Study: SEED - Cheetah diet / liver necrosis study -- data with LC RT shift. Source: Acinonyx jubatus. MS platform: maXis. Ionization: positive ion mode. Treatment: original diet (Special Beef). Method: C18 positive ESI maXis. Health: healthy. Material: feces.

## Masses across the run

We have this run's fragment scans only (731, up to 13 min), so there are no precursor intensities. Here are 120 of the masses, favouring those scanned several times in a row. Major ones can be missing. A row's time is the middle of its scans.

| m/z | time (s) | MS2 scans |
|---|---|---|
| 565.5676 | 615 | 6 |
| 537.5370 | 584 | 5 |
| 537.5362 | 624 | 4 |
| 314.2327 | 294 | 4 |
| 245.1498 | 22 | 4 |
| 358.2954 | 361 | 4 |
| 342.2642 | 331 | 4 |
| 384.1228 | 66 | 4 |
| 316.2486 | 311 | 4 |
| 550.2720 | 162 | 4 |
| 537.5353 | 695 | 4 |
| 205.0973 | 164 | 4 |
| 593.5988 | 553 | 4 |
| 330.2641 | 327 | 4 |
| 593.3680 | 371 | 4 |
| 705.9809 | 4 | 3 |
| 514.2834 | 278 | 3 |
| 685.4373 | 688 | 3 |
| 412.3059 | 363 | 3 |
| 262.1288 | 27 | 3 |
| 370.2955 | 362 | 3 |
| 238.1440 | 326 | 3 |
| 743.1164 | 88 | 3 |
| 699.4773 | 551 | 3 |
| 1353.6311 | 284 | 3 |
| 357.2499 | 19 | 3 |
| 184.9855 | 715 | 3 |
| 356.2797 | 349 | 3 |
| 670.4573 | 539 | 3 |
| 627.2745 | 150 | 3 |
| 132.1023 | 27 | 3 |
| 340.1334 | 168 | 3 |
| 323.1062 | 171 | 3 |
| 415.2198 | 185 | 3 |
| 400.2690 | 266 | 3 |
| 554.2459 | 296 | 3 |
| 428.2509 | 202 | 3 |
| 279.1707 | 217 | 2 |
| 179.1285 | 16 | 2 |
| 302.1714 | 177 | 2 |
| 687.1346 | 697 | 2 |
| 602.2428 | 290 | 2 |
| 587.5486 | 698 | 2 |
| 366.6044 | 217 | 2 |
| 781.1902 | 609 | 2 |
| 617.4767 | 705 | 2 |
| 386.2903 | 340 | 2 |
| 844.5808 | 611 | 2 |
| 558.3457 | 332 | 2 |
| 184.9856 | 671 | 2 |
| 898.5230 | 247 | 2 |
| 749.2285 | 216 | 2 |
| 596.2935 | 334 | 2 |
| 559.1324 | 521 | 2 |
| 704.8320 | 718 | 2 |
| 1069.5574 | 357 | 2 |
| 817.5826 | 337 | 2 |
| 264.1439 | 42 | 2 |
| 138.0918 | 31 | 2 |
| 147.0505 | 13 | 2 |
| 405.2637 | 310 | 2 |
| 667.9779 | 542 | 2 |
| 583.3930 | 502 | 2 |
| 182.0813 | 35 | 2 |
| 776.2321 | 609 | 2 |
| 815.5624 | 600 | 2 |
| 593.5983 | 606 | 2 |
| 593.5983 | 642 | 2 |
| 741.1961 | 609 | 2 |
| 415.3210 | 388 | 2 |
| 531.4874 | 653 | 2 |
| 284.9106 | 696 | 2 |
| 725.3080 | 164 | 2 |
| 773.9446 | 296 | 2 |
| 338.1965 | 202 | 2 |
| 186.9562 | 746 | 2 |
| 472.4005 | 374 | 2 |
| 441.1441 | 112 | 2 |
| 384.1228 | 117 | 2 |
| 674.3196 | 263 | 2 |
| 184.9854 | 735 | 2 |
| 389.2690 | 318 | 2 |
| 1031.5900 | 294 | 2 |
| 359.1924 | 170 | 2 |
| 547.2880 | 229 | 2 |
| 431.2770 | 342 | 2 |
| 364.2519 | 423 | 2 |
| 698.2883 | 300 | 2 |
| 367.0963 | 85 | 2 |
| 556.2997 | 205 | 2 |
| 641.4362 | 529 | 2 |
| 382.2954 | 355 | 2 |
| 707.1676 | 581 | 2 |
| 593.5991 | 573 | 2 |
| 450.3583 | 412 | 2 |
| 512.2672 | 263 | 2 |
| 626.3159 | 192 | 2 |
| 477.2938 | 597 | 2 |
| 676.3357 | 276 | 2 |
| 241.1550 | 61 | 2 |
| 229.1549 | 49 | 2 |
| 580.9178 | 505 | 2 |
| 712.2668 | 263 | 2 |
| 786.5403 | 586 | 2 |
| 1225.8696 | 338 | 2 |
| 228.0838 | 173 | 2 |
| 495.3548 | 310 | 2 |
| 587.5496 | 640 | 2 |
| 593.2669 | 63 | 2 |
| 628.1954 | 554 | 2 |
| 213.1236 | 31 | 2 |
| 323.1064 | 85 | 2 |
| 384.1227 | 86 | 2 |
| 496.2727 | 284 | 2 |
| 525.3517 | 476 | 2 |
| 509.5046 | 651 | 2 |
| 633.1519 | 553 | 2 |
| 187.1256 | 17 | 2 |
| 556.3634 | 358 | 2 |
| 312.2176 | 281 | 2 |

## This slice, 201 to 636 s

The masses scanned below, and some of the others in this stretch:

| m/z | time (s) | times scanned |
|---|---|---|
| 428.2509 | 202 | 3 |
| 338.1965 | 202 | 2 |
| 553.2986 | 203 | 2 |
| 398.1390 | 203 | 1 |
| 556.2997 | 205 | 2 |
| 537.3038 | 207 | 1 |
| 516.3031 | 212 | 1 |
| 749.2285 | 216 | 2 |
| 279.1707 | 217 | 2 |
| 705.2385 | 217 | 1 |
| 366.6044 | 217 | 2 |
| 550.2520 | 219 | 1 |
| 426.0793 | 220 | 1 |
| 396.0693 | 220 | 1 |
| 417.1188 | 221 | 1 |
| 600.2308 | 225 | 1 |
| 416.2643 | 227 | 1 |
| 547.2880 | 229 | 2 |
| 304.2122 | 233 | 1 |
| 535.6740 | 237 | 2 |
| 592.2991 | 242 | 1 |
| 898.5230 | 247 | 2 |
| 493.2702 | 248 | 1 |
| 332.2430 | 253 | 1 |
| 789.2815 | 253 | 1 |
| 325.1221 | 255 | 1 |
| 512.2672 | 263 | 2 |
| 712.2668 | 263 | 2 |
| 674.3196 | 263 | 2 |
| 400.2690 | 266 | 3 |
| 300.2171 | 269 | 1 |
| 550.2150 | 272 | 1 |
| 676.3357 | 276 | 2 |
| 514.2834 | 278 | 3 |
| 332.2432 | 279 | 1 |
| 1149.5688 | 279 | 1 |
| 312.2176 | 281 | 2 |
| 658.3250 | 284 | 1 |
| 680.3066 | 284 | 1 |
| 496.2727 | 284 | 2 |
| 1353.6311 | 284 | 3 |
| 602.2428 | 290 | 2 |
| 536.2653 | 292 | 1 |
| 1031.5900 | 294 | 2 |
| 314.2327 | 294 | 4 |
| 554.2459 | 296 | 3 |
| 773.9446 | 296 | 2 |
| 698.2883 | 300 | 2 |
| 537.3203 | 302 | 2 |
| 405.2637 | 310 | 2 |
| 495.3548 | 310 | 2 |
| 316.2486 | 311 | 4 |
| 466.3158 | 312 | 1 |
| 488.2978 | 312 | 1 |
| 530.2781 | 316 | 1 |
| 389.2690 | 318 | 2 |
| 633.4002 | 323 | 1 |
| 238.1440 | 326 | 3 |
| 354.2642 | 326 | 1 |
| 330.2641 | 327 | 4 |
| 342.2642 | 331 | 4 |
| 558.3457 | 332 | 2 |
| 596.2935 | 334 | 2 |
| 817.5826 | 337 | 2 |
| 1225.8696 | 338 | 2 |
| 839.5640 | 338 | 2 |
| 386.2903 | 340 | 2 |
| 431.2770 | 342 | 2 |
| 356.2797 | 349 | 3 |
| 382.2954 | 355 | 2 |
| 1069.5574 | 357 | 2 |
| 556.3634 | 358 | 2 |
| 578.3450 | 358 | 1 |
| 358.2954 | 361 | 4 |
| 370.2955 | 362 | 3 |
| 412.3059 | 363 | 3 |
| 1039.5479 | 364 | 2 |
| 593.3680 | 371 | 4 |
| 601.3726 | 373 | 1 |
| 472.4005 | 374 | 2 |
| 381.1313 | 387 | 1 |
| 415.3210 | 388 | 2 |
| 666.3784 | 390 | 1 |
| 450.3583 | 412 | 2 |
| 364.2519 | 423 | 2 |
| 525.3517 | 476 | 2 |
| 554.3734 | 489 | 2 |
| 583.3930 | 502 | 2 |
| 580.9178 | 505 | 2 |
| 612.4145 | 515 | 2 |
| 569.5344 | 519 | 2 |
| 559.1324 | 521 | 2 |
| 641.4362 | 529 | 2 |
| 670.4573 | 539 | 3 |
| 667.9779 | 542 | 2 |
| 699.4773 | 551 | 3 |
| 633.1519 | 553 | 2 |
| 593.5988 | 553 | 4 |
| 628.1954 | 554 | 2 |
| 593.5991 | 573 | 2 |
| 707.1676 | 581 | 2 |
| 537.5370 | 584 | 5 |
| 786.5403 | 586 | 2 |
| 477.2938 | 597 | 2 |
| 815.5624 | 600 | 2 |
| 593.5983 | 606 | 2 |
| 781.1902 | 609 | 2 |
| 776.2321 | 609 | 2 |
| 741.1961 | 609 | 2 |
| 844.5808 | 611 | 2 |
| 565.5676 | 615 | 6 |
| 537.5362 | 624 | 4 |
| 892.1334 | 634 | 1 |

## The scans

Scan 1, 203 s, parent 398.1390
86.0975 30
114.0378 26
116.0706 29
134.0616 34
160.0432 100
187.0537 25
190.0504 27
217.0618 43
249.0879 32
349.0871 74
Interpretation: Best ion formula, uncertain: C17H24N3O6S+.
Peak formulas, by exact mass: 86.0975: C5H12N+ | 114.0378: C5H8NS+ | 116.0706: C5H10NO2+ | 160.0432: C6H10NO2S+ | 190.0504: C10H8NO3+ | 217.0618: C11H9N2O3+ | 249.0879: C12H13N2O4+ | 349.0871: C16H17N2O5S+

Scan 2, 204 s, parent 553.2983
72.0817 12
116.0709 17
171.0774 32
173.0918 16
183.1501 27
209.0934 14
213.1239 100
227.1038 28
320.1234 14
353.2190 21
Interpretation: Tentative formulas, best first: C25H41N6O8+, score 0.10. Small ions: 173.0918 C7H13N2O3+, 116.0709 C5H10NO2+.

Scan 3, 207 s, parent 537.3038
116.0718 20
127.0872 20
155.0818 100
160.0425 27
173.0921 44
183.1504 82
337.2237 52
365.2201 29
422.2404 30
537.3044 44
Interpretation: [M+H]+ of C25H40N6O7; a weak lead is CCC(C)C(NC(=O)C1CCCN1C(=O)CNC(=O)C1CCCN1)C(=O)NCC(=O)N1CCCC1C(=O)O or something close to it. Class: Polypeptides.
Chance of each structure for C25H40N6O7 [M+H]+: CCC(C)C(NC(=O)C1CCCN1C(=O)CNC(=O)C1CCCN1)C(=O)NCC(=O)N1CCCC1C(=O)O: 29% | CC(C)CC(NC(=O)C1CCCN1C(=O)CNC(=O)C1CCCN1)C(=O)NCC(=O)N1CCCC1C(=O)O (in silico): 7% | not listed: 64%
Peak formulas, by exact mass: 127.0872: C6H11N2O+ | 155.0818: C7H11N2O2+ | 173.0921: C7H13N2O3+ | 183.1504: C10H19N2O+ | 422.2404: C20H32N5O5+ | 537.3044: C25H41N6O7+ (precursor)

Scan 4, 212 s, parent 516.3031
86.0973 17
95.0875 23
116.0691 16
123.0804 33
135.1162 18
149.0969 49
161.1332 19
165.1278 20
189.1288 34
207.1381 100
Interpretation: Ion C23H42N5O8+, likely [M+H]+ of C23H41N5O8; structure open. A better scan would help confirm this.
Peak formulas, by exact mass: 86.0973: C5H12N+ | 123.0804: C8H11O+ | 135.1162: C10H15+ | 149.0969: C10H13O+ | 161.1332: C12H17+ | 165.1278: C11H17O+ | 207.1381: C13H19O2+

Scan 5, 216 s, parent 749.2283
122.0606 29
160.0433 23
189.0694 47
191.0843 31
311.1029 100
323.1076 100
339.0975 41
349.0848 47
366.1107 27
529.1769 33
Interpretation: Ion C32H41N6O11S2+, likely [M+H]+ of C32H40N6O11S2; structure open.
Chance of each structure for C32H40N6O11S2 [M+H]+: CC1(C)SC(C(NC(=O)C(NC(=O)C(NC(=O)C(N)c2ccc(O)cc2)C2NC(C(=O)O)C(C)(C)S2)c2ccc(O)cc2)C(=O)O)NC1C(=O)O: 35% | CC1(C)SC(CNC(=O)C(NC(=O)C(NC(=O)C(NC(=O)O)c2ccc(O)cc2)C2NC(C(=O)O)C(C)(C)S2)c2ccc(O)cc2)NC1C(=O)O (in silico): 6% | CC1(C)SC(CN(C(=O)O)C(=O)C(NC(=O)C(NC(=O)C(N)c2ccc(O)cc2)C2NC(C(=O)O)C(C)(C)S2)c2ccc(O)cc2)NC1C(=O)O (in silico): 3% | not listed: 56%
Peak formulas, by exact mass: 122.0606: C7H8NO+ | 160.0433: C6H10NO2S+ | 191.0843: C7H15N2O2S+

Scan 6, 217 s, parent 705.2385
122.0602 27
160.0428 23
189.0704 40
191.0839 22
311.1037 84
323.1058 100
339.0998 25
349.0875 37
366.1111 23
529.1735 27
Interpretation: [M+H]+ of C31H40N6O9S2; a weak lead is CC1(C)SC(CNC(=O)C(NC(=O)C(NC(=O)C(N)c2ccc(O)cc2)C2NC(C(=O)O)C(C)(C)S2)c2ccc(O)cc2)NC1C(=O)O or something close to it. Class: Carboxylic acids and derivatives.
Chance of each structure for C31H40N6O9S2 [M+H]+: CC1(C)SC(CNC(=O)C(NC(=O)C(NC(=O)C(N)c2ccc(O)cc2)C2NC(C(=O)O)C(C)(C)S2)c2ccc(O)cc2)NC1C(=O)O: 39% | not listed: 61%
Peak formulas, by exact mass: 122.0602: C7H8NO+ | 160.0428: C6H10NO2S+

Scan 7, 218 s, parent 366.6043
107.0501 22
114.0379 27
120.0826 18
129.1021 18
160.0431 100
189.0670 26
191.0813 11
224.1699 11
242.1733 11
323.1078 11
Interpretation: Small ions: 107.0501 C7H7O+.

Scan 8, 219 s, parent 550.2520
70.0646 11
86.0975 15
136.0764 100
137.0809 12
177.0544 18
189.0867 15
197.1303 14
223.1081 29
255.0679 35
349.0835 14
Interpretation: Ion C25H36N5O9+, likely [M+H]+ of C25H35N5O9; structure open.
Peak formulas, by exact mass: 70.0646: C4H8N+ | 86.0975: C5H12N+ | 136.0764: C8H10NO+ | 177.0544: C10H9O3+ | 189.0867: C7H13N2O4+ | 223.1081: C11H15N2O3+

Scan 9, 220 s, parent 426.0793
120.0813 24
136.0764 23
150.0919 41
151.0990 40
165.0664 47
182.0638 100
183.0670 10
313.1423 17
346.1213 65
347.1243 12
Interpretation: Ion C17H20N3O6S2+, likely [M+H]+ of C17H19N3O6S2; structure open.
Peak formulas, by exact mass: 120.0813: C8H10N+ | 136.0764: C8H10NO+ | 150.0919: C9H12NO+ | 151.0990: C9H13NO+• | 165.0664: C8H9N2O2+ | 182.0638: C9H12NOS+ | 313.1423: C17H19N3O3+• | 346.1213: C17H20N3O3S+ (SO3 lost)

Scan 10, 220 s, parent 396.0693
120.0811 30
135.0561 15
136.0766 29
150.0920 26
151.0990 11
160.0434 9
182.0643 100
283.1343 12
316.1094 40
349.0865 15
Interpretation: Ion C16H18N3O5S2+, likely [M+H]+ of C16H17N3O5S2; structure open.
Chance of each structure for C16H17N3O5S2 [M+H]+: COc1c(C)cnc(CSc2nc3ccc(OS(=O)(=O)O)cc3[nH]2)c1C (in silico): 22% | not listed: 78%
Peak formulas, by exact mass: 120.0811: C8H10N+ | 135.0561: C7H7N2O+ | 136.0766: C8H10NO+ | 150.0920: C9H12NO+ | 151.0990: C9H13NO+• | 160.0434: C6H10NO2S+ | 182.0643: C9H12NOS+ | 349.0865: C16H17N2O5S+ (HNS lost)

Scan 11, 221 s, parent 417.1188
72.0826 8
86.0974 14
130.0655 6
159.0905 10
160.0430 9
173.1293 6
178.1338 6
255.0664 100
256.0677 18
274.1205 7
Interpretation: Neutral losses: C6H10O5 to 255.0664. Small ions: 130.0655 C9H8N+.

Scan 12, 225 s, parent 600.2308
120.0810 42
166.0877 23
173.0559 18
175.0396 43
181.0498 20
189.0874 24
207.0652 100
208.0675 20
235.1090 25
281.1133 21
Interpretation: Small ions: 173.0559 C6H9N2O4+, 120.0810 C8H10N+. Commonly read as 120.0810 (phenylalanine immonium), though other structures fit.

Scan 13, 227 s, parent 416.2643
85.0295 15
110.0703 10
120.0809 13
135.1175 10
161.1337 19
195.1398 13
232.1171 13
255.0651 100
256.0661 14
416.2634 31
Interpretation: Small ions: 135.1175 C10H15+, 120.0809 C8H10N+.

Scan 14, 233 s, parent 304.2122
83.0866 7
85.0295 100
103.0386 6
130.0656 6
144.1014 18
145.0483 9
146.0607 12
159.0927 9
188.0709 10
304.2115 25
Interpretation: Lipid: CAR 8:0;O (C15H29NO5, [M+H]+). The places of the oxygens and of any double bond are not determined.
Peak formulas, by exact mass: 83.0866: C6H11+ | 85.0295: C4H5O2+ | 103.0386: C4H7O3+ | 130.0656: C9H8N+ | 144.1014: C7H14NO2+ | 146.0607: C9H8NO+ | 304.2115: C15H30NO5+ (precursor)

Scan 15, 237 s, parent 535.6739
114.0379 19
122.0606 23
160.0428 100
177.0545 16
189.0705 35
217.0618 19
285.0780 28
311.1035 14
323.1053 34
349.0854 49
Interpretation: Small ions: 122.0606 C7H8NO+.

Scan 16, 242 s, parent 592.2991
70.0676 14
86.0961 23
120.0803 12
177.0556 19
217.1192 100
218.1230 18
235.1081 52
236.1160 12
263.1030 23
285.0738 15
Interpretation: Ion C28H42N5O9+, likely [M+H]+ of C28H41N5O9; structure open.
Chance of each structure for C28H41N5O9 [M+H]+: CC(C)CC(NC(=O)C(Cc1ccccc1)NC(=O)C(N)CC(=O)O)C(=O)N1CCCC1C(=O)NC(C(=O)O)C(C)O (in silico): 7% | CCC(C)C(NC(=O)C(Cc1ccccc1)NC(=O)C(N)CC(=O)O)C(=O)N1CCCC1C(=O)NC(C(=O)O)C(C)O (in silico): 6% | not listed: 87%
Peak formulas, by exact mass: 86.0961: C5H12N+ | 120.0803: C8H10N+ | 177.0556: C10H9O3+ | 217.1192: C9H17N2O4+ | 235.1081: C12H15N2O3+ | 236.1160: C12H16N2O3+• | 263.1030: C13H15N2O4+ | 285.0738: C14H11N3O4+•

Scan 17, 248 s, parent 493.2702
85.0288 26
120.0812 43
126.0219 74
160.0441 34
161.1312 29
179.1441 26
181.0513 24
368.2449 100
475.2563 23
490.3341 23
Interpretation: Small ions: 120.0812 C8H10N+, 85.0288 C4H5O2+. Commonly read as 120.0812 (phenylalanine immonium), though other structures fit.

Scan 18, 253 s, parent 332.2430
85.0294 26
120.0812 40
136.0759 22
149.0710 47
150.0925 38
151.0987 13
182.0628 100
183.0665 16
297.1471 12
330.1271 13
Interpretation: Ion formula C17H34NO5+; adduct and structure open. A better scan would help confirm this. Much of the strong signal is not assigned to this ion.

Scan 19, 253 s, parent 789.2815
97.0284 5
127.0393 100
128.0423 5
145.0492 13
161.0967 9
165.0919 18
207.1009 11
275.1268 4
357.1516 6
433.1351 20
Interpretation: Small ions: 165.0919 C10H13O2+, 127.0393 C6H7O3+.

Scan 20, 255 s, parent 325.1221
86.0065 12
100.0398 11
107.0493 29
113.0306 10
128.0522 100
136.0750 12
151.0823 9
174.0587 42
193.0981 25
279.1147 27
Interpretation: [M+H]+ of C15H20N2O4S, probably CC1(C)SC(CNC(=O)COc2ccccc2)NC1C(=O)O. Class: Carboxylic acids and derivatives.
Chance of each structure for C15H20N2O4S [M+H]+: CC1(C)SC(CNC(=O)COc2ccccc2)NC1C(=O)O: 74% | not listed: 26%
Peak formulas, by exact mass: 86.0065: C3H4NS+ | 100.0398: C4H6NO2+ | 107.0493: C7H7O+ (piece *COc1ccccc1) | 128.0522: C6H10NS+ | 136.0750: C8H10NO+ | 174.0587: C7H12NO2S+ (piece *CC1NC(C(=O)O)C(C)(C)S1) | 193.0981: C10H13N2O2+

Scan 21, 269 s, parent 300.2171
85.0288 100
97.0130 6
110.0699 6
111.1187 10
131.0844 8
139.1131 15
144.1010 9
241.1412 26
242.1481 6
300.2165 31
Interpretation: Tentative formulas, best first: C16H30NO4+, score 0.22. Small ions: 85.0288 C4H5O2+.

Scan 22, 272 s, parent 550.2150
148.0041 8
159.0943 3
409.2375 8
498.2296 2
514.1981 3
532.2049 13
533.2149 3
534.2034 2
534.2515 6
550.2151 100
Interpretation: Neutral losses: H2O to 532.2049.

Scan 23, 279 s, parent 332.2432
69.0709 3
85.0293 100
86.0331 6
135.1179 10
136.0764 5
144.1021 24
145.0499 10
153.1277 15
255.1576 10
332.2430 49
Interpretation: [M+H]+ of CAR 10:0;O, C17H33NO5 (rule-based lipid annotation).
Peak formulas, by exact mass: 85.0293: C4H5O2+ | 135.1179: C10H15+ | 136.0764: C8H10NO+ | 144.1021: C7H14NO2+ | 145.0499: C6H9O4+ | 153.1277: C10H17O+ | 332.2430: C17H34NO5+ (precursor)

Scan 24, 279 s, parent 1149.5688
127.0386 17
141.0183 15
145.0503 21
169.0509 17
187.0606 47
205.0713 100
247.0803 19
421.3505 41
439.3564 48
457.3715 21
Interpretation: [M+H]+ of C55H88O25; a weak lead is CC(=O)OC1C(OC2OC(C)C(O)C(O)C2O)C(C)(C)CC2C3=CCC4C5(C)CCC(OC6OC(C(=O)O)C(O)C(OC7OC(CO)C(O)C7O)C6OC6OC(CO)C(O)C(O)C6O)C(C)(C)C5CCC4(C)C3(C)CC(O)C21CO or something close to it.
Peak formulas, by exact mass: 127.0386: C6H7O3+ | 141.0183: C6H5O4+ | 145.0503: C6H9O4+ | 187.0606: C8H11O5+ | 205.0713: C8H13O6+ | 439.3564: C30H47O2+

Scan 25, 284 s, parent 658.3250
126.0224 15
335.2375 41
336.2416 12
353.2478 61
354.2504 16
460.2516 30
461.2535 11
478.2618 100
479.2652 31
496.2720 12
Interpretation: Ion C32H52NO11S+, likely [M+H]+ of C32H51NO11S; structure open. Class: Steroids and steroid derivatives.
Chance of each structure for C32H51NO11S [M+H]+: CC(CCC(=O)NCCS(=O)(=O)O)C1CCC2C3C(OC4OC(CO)C(O)C(O)C4O)CC4=CC(=O)CCC4(C)C3CCC12C (in silico): 15% | not listed: 85%
Peak formulas, by exact mass: 126.0224: C2H8NO3S+ | 335.2375: C24H31O+ | 353.2478: C24H33O2+ | 460.2516: C26H38NO4S+ | 478.2618: C26H40NO5S+ | 496.2720: C26H42NO6S+

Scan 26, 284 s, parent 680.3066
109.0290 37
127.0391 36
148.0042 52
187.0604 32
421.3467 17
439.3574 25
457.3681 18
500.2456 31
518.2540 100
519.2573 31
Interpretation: Elutes with scan 25, and together they fit one molecule, C32H51NO11S, as [M+H]+ there and [M+Na]+ here. The ion is then C32H51NNaO11S+.
Peak formulas, by exact mass: 109.0290: C6H5O2+ | 127.0391: C6H7O3+ | 148.0042: C2H7NNaO3S+ | 187.0604: C8H11O5+ | 500.2456: C26H39NNaO5S+ | 518.2540: C26H41NNaO6S+

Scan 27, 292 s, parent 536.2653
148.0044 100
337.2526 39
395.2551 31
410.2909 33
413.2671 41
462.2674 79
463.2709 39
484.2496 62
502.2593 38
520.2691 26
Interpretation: [M+Na]+ of C26H43NO7S; a weak lead is CC(CCC(=O)NCCS(=O)(=O)O)C1CCC2C3C(O)CC4CC(O)CCC4(C)C3CC(=O)C12C or something close to it.
Peak formulas, by exact mass: 148.0044: C2H7NNaO3S+ | 395.2551: C24H36NaO3+ | 410.2909: C23H40NO5+ | 413.2671: C24H38NaO4+

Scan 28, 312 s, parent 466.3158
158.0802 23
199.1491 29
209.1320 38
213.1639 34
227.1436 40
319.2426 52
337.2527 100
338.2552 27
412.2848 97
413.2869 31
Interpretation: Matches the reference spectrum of glycocholic acid. Formula C26H43NO6, ion [M+H]+, structure CC(CCC(=O)NCC(=O)O)C1CCC2C3C(O)CC4CC(O)CCC4(C)C3CC(O)C12C. Stereochemistry is not determined. Belongs to Lipids and lipid-like molecules > Steroids and steroid derivatives.
Peak formulas, by exact mass: 199.1491: C15H19+ | 209.1320: C16H17+ | 213.1639: C16H21+ | 227.1436: C16H19O+ | 319.2426: C24H31+ | 337.2527: C24H33O+ | 412.2848: C26H38NO3+ (3 H2O lost)

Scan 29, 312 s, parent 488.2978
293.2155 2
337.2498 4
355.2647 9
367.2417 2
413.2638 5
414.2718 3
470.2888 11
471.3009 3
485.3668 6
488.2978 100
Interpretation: Elutes with scan 28, and the two masses fit one molecule, C26H43NO6, as [M+H]+ there and [M+Na]+ here. The ion is then C26H43NNaO6+.

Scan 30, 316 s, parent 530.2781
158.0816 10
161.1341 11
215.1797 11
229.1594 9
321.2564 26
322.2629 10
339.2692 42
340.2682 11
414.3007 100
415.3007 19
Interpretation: Small ions: 158.0816 C7H12NO3+.

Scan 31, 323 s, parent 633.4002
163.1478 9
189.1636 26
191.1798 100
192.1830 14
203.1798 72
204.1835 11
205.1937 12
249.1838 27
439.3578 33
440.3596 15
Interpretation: Likely Calenduloside E, CC1(C)CCC2(C(=O)O)CCC3(C)C(=CCC4C5(C)CCC(OC6OC(C(=O)O)C(O)C(O)C6O)C(C)(C)C5CCC43C)C2C1 or a close isomer (C36H56O9, [M+H]+). Class: Prenol lipids.
Peak formulas, by exact mass: 163.1478: C12H19+ | 189.1636: C14H21+ | 191.1798: C14H23+ | 203.1798: C15H23+ | 439.3578: C30H47O2+

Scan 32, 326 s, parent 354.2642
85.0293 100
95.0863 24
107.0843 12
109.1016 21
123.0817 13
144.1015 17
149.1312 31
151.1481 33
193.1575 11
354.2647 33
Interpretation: Ion formula C20H36NO4+; adduct and structure open. Class: Fatty Acyls. A better scan would help confirm this.
Peak formulas, by exact mass: 85.0293: C4H5O2+ | 95.0863: C7H11+ | 109.1016: C8H13+ | 144.1015: C7H14NO2+ | 151.1481: C11H19+ | 354.2647: C20H36NO4+ (precursor)

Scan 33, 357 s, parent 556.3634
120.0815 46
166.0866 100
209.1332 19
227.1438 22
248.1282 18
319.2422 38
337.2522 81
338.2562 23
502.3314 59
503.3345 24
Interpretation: [M+H]+, C33H49NO6, CC(CCC(=O)NC(Cc1ccccc1)C(=O)O)C1CCC2C3C(O)CC4CC(O)CCC4(C)C3CC(O)C12C, Phe-CA [level 2].
Peak formulas, by exact mass: 120.0815: C8H10N+ phenylalanine immonium | 166.0866: C9H12NO2+ (piece *NC(Cc1ccccc1)C(=O)O) | 209.1332: C16H17+ | 227.1438: C16H19O+ | 248.1282: C14H18NO3+ (piece *C(C)CCC(=O)NC(Cc1ccccc1)C(=O)O) | 319.2422: C24H31+ | 337.2522: C24H33O+ | 502.3314: C33H44NO3+ (3 H2O lost)

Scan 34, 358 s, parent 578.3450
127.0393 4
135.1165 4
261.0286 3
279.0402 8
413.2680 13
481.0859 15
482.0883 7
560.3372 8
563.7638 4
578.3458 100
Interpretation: Comes out with scan 33, and the two masses fit one molecule, C33H49NO6, as [M+H]+ there and [M+Na]+ here. That would make the ion C33H49NNaO6+.

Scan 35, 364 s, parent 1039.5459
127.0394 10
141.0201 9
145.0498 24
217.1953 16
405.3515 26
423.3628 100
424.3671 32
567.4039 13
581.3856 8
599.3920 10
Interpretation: Likely 3-Rha(1-2)Ara(1-2)GluA-22-DDMP Soyasaponenol B (NMR), CC1=C(O)C(=O)CC(OC2CC(C)(C)CC3C4=CCC5C6(C)CCC(OC7OC(C(=O)O)C(O)C(O)C7OC7OCC(O)C(O)C7OC7OC(C)C(O)C(O)C7O)C(C)(CO)C6CCC5(C)C4(C)CCC23C)O1 or a close isomer (C53H82O20, [M+H]+). Class: Organooxygen compounds.
Peak formulas, by exact mass: 127.0394: C6H7O3+ | 145.0498: C6H9O4+ | 217.1953: C16H25+ | 405.3515: C30H45+ | 423.3628: C30H47O+ | 581.3856: C36H53O6+

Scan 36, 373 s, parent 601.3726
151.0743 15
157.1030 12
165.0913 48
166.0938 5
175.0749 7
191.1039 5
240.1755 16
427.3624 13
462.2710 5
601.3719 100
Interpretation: Ion formula C33H54NaO8+; adduct and structure open. This ion alone may not settle the call.

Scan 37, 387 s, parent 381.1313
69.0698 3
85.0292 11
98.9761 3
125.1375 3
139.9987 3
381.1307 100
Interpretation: Best ion formula, uncertain: C20H22NaO6+.
Peak formulas, by exact mass: 69.0698: C5H9+ | 85.0292: C4H5O2+ | 381.1307: C20H22NaO6+ (precursor)

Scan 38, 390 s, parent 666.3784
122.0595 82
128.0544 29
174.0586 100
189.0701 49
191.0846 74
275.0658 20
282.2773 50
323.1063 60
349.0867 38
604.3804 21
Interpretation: Best ion formula, uncertain: C34H56N3O8S+.
Peak formulas, by exact mass: 122.0595: C7H8NO+ | 174.0586: C7H12NO2S+ | 191.0846: C7H15N2O2S+ | 275.0658: C13H11N2O5+ | 604.3804: C33H54N3O5S+ (CH2O3 lost)

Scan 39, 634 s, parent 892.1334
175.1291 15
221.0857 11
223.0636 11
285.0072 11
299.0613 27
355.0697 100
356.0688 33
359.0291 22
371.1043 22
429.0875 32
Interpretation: Reads as siloxane background ion.

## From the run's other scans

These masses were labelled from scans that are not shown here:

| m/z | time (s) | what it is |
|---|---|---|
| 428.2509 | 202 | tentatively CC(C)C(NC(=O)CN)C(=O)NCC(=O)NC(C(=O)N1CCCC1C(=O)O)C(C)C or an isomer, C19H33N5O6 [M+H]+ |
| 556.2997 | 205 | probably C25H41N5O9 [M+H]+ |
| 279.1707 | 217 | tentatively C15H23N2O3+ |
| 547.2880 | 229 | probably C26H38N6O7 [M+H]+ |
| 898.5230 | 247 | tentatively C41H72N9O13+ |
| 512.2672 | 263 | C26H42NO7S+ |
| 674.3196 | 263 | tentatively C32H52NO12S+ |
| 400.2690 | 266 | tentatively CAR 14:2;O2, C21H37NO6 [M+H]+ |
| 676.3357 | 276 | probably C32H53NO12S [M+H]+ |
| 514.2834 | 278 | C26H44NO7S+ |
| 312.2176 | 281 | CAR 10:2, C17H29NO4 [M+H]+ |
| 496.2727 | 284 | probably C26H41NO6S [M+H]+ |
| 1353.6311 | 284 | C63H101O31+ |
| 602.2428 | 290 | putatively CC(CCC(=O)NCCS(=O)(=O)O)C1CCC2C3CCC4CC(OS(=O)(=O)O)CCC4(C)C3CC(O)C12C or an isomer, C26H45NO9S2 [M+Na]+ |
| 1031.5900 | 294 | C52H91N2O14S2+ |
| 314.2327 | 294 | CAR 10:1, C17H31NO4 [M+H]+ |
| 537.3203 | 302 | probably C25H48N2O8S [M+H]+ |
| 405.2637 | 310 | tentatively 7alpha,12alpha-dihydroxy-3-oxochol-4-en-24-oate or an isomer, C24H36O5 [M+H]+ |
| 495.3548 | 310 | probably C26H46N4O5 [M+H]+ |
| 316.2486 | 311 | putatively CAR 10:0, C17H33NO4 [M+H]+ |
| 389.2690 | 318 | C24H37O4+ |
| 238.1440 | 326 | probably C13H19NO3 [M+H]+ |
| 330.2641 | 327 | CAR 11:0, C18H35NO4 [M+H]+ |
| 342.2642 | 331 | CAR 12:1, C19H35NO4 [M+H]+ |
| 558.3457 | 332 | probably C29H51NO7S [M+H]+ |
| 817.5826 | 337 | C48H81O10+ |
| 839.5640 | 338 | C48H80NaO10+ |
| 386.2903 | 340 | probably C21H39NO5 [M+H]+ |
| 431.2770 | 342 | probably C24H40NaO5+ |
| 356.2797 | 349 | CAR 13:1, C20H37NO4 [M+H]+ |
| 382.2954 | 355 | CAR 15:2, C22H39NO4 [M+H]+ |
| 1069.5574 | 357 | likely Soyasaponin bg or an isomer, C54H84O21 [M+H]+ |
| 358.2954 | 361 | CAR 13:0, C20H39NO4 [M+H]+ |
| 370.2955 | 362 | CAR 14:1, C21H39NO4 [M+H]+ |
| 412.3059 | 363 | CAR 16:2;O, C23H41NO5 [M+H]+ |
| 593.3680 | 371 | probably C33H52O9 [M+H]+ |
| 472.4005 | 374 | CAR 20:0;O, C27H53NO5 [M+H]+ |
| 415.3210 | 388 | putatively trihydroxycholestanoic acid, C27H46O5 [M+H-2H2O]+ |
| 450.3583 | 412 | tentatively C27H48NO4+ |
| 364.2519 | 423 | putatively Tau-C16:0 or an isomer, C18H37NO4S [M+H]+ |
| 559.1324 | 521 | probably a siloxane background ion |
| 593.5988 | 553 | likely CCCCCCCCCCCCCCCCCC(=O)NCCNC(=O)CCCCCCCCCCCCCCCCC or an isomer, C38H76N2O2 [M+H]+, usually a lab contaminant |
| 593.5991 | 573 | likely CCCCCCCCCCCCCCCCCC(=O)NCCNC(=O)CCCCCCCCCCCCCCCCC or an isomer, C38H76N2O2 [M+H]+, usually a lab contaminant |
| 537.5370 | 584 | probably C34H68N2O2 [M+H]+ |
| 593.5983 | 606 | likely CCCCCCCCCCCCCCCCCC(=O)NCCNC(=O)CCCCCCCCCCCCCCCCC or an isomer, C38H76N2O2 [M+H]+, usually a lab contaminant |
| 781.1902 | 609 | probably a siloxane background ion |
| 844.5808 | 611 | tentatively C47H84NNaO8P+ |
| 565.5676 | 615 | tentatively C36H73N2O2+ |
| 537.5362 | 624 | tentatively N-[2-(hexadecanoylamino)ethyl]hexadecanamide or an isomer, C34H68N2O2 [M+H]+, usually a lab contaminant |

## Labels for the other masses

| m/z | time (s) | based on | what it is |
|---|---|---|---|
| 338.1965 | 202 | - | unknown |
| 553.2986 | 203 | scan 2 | unknown |
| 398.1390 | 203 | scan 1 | tentatively C17H24N3O6S+ |
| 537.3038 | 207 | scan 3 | tentatively CCC(C)C(NC(=O)C1CCCN1C(=O)CNC(=O)C1CCCN1)C(=O)NCC(=O)N1CCCC1C(=O)O or an isomer, C25H40N6O7 [M+H]+ |
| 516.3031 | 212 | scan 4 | probably C23H41N5O8 [M+H]+ |
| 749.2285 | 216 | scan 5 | probably C32H40N6O11S2 [M+H]+ |
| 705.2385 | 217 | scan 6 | tentatively CC1(C)SC(CNC(=O)C(NC(=O)C(NC(=O)C(N)c2ccc(O)cc2)C2NC(C(=O)O)C(C)(C)S2)c2ccc(O)cc2)NC1C(=O)O or an isomer, C31H40N6O9S2 [M+H]+ |
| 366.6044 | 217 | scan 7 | unknown |
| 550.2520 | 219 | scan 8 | probably C25H35N5O9 [M+H]+ |
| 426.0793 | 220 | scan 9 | probably C17H19N3O6S2 [M+H]+ |
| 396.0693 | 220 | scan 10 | probably C16H17N3O5S2 [M+H]+ |
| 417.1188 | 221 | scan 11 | unknown |
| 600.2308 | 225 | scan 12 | unknown |
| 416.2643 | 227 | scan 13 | unknown |
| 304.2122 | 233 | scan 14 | CAR 8:0;O, C15H29NO5 [M+H]+ |
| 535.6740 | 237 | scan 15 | unknown |
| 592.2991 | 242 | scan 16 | probably C28H41N5O9 [M+H]+ |
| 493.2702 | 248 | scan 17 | unknown |
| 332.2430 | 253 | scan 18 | probably C17H34NO5+ (the spectrum may be mixed) |
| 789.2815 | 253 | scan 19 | unknown |
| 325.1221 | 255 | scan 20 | likely CC1(C)SC(CNC(=O)COc2ccccc2)NC1C(=O)O, C15H20N2O4S [M+H]+ |
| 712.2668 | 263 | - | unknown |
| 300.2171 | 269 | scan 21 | unknown |
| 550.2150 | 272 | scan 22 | unknown |
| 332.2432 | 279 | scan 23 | CAR 10:0;O, C17H33NO5 [M+H]+ |
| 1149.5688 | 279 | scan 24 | tentatively CC(=O)OC1C(OC2OC(C)C(O)C(O)C2O)C(C)(C)CC2C3=CCC4C5(C)CCC(OC6OC(C(=O)O)C(O)C(OC7OC(CO)C(O)C7O)C6OC6OC(CO)C(O)C(O)C6O)C(C)(C)C5CCC4(C)C3(C)CC(O)C21CO or an isomer, C55H88O25 [M+H]+ |
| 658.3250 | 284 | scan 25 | probably C32H51NO11S [M+H]+ |
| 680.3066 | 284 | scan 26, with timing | probably [M+Na]+ of the molecule that gives 658.3250 (C32H51NO11S) |
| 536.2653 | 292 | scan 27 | tentatively CC(CCC(=O)NCCS(=O)(=O)O)C1CCC2C3C(O)CC4CC(O)CCC4(C)C3CC(=O)C12C or an isomer, C26H43NO7S [M+Na]+ |
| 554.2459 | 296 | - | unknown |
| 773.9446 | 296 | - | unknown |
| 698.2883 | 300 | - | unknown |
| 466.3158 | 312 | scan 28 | putatively glycocholic acid, C26H43NO6 [M+H]+ |
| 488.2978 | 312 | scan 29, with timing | probably [M+Na]+ of the molecule that gives 466.3158 (putatively glycocholic acid) |
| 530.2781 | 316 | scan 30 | unknown |
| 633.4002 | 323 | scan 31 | likely Calenduloside E or an isomer, C36H56O9 [M+H]+ |
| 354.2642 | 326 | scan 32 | probably C20H36NO4+ |
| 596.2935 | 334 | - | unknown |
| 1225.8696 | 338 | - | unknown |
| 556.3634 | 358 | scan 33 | putatively Phe-CA, C33H49NO6 [M+H]+ |
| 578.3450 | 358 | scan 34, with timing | probably [M+Na]+ of the molecule that gives 556.3634 (putatively Phe-CA) |
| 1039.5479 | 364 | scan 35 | likely 3-Rha(1-2)Ara(1-2)GluA-22-DDMP Soyasaponenol B (NMR) or an isomer, C53H82O20 [M+H]+ |
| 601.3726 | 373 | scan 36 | probably C33H54NaO8+ |
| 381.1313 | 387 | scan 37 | tentatively C20H22NaO6+ |
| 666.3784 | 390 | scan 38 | tentatively C34H56N3O8S+ |
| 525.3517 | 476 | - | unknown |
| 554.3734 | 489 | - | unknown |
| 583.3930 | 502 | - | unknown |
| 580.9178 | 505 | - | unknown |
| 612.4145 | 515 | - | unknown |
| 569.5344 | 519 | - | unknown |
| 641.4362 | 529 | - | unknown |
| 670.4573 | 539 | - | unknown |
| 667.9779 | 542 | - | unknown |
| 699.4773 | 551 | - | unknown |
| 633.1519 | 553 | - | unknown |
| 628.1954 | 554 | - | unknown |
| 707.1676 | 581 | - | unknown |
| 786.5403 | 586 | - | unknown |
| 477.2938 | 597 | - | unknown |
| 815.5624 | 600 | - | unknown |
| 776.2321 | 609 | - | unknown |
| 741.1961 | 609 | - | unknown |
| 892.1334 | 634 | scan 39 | probably a siloxane background ion |

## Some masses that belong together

- At 284 s, 2 masses probably come from one molecule, C32H51NO11S: 658.3250 [M+H]+ and 680.3066 [M+Na]+.
- At 312 s, 2 masses probably come from one molecule, putatively glycocholic acid (C26H43NO6): 466.3158 [M+H]+ and 488.2978 [M+Na]+.
- At 358 s, 2 masses probably come from one molecule, putatively Phe-CA (C33H49NO6): 556.3634 [M+H]+ and 578.3450 [M+Na]+.